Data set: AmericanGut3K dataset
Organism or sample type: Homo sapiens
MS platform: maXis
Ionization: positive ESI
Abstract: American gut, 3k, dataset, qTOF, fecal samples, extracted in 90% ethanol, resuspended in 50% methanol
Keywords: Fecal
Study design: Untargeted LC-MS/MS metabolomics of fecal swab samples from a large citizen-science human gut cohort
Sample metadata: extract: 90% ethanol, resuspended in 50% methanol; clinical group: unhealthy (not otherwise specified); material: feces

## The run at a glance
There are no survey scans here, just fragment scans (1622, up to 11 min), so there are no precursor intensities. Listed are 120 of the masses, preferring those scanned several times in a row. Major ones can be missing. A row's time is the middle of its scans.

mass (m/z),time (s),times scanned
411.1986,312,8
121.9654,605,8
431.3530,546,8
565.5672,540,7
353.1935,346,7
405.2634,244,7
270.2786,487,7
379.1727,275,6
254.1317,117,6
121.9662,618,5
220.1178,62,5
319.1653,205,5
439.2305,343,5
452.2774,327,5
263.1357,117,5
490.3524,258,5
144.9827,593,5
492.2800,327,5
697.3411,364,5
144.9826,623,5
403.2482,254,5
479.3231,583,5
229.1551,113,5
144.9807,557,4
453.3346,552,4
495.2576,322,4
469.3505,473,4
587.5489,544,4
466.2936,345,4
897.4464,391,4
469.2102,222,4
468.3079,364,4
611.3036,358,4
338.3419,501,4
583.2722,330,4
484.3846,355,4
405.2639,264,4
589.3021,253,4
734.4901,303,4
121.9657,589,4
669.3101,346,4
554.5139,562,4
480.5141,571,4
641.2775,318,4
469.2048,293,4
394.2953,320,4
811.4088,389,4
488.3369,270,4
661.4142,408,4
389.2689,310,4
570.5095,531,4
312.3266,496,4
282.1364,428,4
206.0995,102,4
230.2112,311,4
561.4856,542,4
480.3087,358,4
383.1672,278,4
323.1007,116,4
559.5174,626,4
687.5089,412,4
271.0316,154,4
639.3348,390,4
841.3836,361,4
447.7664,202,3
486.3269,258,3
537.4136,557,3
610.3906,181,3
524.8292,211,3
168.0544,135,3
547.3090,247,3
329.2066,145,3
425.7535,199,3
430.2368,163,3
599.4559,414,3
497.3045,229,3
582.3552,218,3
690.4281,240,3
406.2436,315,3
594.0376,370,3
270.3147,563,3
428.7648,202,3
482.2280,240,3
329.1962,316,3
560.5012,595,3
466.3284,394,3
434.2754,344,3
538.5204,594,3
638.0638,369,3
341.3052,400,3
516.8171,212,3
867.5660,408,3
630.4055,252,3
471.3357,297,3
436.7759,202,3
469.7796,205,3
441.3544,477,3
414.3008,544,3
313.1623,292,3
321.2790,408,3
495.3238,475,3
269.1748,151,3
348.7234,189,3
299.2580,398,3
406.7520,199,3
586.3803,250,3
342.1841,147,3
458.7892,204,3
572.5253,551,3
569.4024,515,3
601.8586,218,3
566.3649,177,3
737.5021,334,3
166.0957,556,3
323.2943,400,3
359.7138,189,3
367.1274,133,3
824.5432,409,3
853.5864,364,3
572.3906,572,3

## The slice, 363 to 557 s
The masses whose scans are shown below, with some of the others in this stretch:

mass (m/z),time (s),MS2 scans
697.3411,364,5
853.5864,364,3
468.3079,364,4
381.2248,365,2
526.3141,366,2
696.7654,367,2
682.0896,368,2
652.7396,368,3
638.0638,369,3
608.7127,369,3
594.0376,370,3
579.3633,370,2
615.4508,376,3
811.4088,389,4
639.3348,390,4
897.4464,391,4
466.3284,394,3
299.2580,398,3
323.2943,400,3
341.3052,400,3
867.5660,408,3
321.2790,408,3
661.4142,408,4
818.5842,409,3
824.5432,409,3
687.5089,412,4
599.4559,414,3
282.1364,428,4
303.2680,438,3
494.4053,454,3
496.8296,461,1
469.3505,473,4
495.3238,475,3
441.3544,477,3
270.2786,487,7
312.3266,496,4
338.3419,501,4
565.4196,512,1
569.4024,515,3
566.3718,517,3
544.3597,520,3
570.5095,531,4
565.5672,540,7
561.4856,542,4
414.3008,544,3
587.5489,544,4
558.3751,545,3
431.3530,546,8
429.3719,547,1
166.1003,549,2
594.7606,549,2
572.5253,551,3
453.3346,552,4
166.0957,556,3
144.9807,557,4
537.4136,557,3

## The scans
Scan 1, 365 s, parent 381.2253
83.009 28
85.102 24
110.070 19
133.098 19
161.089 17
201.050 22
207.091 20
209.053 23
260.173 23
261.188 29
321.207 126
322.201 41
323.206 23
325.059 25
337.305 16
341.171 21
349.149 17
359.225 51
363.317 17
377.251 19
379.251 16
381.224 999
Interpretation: Ion formula probably C19H34NaO6+. This scan alone may not settle the call.

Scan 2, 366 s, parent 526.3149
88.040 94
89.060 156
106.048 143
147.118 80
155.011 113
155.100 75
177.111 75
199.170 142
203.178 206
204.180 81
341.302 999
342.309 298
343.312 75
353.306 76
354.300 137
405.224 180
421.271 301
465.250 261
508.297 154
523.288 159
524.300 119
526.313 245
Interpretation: Likely the lipid LPS 18:0 (C24H48NO9P, [M+H]+).
Annotated peaks:
- 89.060 C4H9O2+
- 155.011 C3H8O5P+
- 177.111 C8H17O4+
- 199.170 C12H23O2+
- 203.178 C15H23+
- 341.302 C21H41O3+
- 353.306 C22H41O3+
- 354.300 C21H40NO3+
- 405.224 C16H38O9P+
- 421.271 C21H42O6P+
- 526.313 precursor

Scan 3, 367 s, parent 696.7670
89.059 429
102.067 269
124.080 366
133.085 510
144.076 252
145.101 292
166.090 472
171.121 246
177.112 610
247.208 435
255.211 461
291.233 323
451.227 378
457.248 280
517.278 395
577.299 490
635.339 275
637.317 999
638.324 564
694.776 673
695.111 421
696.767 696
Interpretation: Low-mass fragments fit 145.101 C11H13+, 144.076 C5H10N3O2+, 89.059 C4H9O2+. Possible markers: 89.059 (polyethylene glycol unit). No formula scored well. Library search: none.

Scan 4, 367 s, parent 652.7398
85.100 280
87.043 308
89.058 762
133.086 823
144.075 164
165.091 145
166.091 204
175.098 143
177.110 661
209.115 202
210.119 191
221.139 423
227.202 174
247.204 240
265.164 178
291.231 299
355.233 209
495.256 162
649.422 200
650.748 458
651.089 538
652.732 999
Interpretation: Low-mass fragments fit 87.043 C4H7O2+, 85.100 C6H13+. No formula scored well. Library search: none.

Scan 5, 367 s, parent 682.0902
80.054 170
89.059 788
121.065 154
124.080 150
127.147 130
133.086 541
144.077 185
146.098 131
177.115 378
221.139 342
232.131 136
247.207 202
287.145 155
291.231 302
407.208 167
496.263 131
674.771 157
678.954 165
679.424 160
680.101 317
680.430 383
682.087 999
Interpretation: Low-mass fragments fit 133.086 C6H13O3+, 121.065 C8H9O+, 89.059 C4H9O2+. Possible markers: 133.086 (polyethylene glycol unit), 89.059 (polyethylene glycol unit). No formula scored well. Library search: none.

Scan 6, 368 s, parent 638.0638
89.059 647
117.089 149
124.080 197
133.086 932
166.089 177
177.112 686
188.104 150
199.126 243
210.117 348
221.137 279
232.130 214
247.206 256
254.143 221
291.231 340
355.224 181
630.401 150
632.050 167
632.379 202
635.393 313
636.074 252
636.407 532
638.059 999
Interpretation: Low-mass fragments fit 89.059 C4H9O2+. Possible markers: 89.059 (polyethylene glycol unit). No formula scored well. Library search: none.

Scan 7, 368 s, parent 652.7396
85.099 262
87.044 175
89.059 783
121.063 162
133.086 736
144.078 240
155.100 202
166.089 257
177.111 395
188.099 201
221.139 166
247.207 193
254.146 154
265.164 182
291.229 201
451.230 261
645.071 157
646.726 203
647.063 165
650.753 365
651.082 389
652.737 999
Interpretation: Low-mass fragments fit 133.086 C6H13O3+, 89.059 C4H9O2+, 87.044 C4H7O2+. Possible markers: 133.086 (polyethylene glycol unit), 89.059 (polyethylene glycol unit). No formula scored well. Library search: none.

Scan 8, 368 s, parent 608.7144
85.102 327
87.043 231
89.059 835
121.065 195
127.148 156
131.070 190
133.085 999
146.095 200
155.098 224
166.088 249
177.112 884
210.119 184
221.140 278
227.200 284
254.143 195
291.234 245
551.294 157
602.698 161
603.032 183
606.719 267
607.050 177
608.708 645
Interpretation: Low-mass fragments fit 127.148 C9H19+, 121.065 C8H9O+, 89.059 C4H9O2+, 87.043 C4H7O2+, 85.102 C6H13+. Possible markers: 89.059 (polyethylene glycol unit). No formula scored well. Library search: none.

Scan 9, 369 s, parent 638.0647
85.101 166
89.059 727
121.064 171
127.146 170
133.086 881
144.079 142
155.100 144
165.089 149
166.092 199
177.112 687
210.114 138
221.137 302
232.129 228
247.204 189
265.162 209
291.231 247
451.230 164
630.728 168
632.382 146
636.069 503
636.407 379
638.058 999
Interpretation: Low-mass fragments fit 89.059 C4H9O2+, 85.101 C6H13+. Possible markers: 89.059 (polyethylene glycol unit). No formula scored well. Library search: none.

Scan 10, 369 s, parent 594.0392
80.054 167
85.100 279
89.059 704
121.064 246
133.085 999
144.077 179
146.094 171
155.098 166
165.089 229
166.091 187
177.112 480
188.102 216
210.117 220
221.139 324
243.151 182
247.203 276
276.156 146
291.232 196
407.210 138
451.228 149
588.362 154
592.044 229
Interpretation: Low-mass fragments fit 89.059 C4H9O2+, 85.100 C6H13+. Possible markers: 89.059 (polyethylene glycol unit). No formula scored well. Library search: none.

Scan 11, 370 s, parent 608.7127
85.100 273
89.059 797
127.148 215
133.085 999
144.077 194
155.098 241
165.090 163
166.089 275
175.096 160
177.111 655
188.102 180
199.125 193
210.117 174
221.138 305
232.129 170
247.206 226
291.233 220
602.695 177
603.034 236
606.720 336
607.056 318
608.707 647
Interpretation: Low-mass fragments fit 127.148 C9H19+, 89.059 C4H9O2+, 85.100 C6H13+. Possible markers: 89.059 (polyethylene glycol unit). No formula scored well. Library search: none.

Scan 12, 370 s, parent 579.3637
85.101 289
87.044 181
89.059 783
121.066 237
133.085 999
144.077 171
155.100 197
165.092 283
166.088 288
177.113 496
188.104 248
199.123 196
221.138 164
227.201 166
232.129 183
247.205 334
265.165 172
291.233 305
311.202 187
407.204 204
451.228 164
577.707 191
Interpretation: Low-mass fragments fit 165.092 C10H13O2+, 89.059 C4H9O2+, 87.044 C4H7O2+, 85.101 C6H13+. Possible markers: 89.059 (polyethylene glycol unit). No formula scored well. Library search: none.

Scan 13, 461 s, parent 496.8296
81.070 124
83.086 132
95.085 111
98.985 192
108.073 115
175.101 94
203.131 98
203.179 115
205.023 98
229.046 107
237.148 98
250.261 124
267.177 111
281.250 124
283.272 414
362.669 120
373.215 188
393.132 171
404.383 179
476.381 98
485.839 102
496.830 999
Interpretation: Low-mass fragments fit 95.085 C7H11+, 81.070 C6H9+. No formula scored well. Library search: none.

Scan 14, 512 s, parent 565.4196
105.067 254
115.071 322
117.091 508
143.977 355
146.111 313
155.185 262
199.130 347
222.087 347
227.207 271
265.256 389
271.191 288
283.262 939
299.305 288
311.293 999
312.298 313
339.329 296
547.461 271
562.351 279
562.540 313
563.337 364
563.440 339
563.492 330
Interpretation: Low-mass fragments fit 117.091 C6H13O2+. No formula scored well. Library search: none.

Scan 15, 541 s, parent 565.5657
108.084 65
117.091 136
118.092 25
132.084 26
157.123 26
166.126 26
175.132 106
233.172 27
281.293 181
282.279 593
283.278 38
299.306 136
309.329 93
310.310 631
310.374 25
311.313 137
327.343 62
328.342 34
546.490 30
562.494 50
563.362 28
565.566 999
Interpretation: [M+H]+ of C36H72N2O2; probably N-[2-(hexadecanoylamino)ethyl]octadecanamide, CCCCCCCCCCCCCCCCCC(=O)NCCNC(=O)CCCCCCCCCCCCCCC or a near isomer. Likely class: Fatty Acyls. This scan alone may not settle the call.
Annotated peaks:
- 117.091 C6H13O2+
- 157.123 C9H17O2+
- 281.293 C18H37N2+
- 282.279 C18H36NO+
- 299.306 C18H39N2O+
- 310.310 C20H40NO+
- 565.566 precursor

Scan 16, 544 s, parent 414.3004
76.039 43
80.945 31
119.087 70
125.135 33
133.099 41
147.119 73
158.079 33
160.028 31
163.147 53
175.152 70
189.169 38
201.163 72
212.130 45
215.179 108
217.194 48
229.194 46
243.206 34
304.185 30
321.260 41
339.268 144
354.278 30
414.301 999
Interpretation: Composition C26H40NO3+; not identified further.

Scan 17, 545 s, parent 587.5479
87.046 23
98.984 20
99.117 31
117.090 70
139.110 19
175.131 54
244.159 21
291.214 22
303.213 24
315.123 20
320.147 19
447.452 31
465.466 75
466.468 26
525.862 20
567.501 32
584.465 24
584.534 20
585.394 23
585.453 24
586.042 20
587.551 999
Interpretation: Comes out with scan 15, and the two masses fit one molecule, C36H72N2O2, as [M+H]+ there and [M+Na]+ here. So this ion is probably C36H72N2NaO2+.

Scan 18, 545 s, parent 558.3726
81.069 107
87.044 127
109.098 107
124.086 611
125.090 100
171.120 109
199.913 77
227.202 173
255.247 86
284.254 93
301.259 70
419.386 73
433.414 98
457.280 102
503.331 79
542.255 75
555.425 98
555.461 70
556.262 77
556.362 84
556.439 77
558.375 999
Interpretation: Low-mass fragments fit 124.086 C6H10N3+, 87.044 C4H7O2+. No formula scored well. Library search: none.

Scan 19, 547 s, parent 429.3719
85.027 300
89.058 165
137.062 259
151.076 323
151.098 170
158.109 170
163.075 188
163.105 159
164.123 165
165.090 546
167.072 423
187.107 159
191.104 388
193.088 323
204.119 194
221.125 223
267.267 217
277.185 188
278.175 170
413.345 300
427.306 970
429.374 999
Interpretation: Composition C29H49O2+; not identified further. This scan alone may not settle the call. Much of the strong signal is not assigned to this ion.

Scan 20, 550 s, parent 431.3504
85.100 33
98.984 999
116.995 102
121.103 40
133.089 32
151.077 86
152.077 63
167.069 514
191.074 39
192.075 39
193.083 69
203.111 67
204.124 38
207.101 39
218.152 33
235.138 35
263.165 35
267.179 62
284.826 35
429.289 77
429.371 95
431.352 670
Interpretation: Ion formula probably C28H47O3+. This scan alone may not settle the call.

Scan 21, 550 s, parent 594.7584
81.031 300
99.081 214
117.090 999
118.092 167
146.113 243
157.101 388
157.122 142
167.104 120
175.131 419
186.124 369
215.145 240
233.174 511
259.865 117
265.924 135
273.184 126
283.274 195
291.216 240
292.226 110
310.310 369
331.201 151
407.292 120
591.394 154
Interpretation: Low-mass fragments fit 157.122 C9H17O2+, 157.101 C12H13+, 99.081 C6H11O+. No formula scored well. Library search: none.

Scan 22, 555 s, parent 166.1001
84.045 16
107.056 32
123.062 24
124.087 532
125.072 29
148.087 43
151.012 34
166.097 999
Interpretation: Ion C8H12N3O+, likely [M+H]+ of C8H11N3O; structure open.
Structure candidates for C8H11N3O [M+H]+, most likely first:
- CC(=O)Nc1ccc(C)c(N)n1 (in silico): 0.08
- N-(2,4-diaminophenyl)acetamide, CC(=O)Nc1ccc(N)cc1N: 0.08
- CC(=O)Nc1nc(N)ccc1C (in silico): 0.04
- CC(=O)Nc1cc(C)cc(N)n1 (in silico): 0.04
- none of these: 0.76
Annotated peaks:
- 124.087 C6H10N3+ loss of C2H2O
- 148.087 C8H10N3+ loss of H2O
- 166.097 precursor

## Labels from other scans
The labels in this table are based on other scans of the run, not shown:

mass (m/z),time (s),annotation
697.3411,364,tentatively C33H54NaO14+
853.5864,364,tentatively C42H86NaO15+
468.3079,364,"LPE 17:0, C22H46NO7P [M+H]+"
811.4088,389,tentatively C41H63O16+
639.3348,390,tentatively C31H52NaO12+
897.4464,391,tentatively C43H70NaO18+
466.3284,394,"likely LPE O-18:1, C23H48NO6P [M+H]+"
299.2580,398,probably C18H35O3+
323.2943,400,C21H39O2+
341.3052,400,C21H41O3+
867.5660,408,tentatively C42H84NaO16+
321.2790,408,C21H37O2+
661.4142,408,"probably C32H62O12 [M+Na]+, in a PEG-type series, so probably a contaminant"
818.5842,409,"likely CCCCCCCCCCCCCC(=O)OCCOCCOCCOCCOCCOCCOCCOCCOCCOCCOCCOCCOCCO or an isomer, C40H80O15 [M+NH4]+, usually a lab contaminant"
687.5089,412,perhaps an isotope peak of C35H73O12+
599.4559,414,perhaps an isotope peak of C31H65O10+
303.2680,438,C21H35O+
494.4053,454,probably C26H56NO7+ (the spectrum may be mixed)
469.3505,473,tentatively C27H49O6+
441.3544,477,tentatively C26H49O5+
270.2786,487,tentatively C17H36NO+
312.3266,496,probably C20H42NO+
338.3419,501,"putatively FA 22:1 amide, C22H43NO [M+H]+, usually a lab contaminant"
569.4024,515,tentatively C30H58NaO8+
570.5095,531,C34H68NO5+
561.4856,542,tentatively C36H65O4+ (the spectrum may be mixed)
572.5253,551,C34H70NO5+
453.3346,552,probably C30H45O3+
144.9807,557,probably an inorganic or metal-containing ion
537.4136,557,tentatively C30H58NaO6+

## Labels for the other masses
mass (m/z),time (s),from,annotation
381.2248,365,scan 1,tentatively C19H34NaO6+
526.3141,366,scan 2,"likely LPS 18:0, C24H48NO9P [M+H]+"
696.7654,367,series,"likely a PEG-type polymer or detergent, in a series 44.026 Da apart in neutral mass"
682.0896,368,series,"likely a PEG-type polymer or detergent, in a series 44.026 Da apart in neutral mass"
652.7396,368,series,"likely a PEG-type polymer or detergent, in a series 44.026 Da apart in neutral mass"
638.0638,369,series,"likely a PEG-type polymer or detergent, in a series 44.026 Da apart in neutral mass"
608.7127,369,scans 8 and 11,no label
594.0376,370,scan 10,no label
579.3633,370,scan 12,no label
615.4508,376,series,"likely a PEG-type polymer or detergent, in a series 44.026 Da apart in neutral mass"
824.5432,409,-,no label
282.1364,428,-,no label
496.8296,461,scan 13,no label
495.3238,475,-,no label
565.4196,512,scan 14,no label
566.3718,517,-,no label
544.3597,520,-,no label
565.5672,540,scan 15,"likely N-[2-(hexadecanoylamino)ethyl]octadecanamide or an isomer, C36H72N2O2 [M+H]+, usually a lab contaminant"
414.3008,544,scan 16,probably C26H40NO3+
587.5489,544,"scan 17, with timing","probably [M+Na]+ of the molecule that gives 565.5672 (likely N-[2-(hexadecanoylamino)ethyl]octadecanamide or an isomer), usually a lab contaminant"
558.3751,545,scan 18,no label
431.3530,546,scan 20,tentatively C28H47O3+
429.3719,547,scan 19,probably C29H49O2+ (the spectrum may be mixed)
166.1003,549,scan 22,probably C8H11N3O [M+H]+
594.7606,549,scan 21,no label
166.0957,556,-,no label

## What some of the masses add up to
- At 540 s, 2 masses probably come from one molecule, likely N-[2-(hexadecanoylamino)ethyl]octadecanamide or an isomer (C36H72N2O2), usually a lab contaminant: 565.5672 [M+H]+ and 587.5489 [M+Na]+.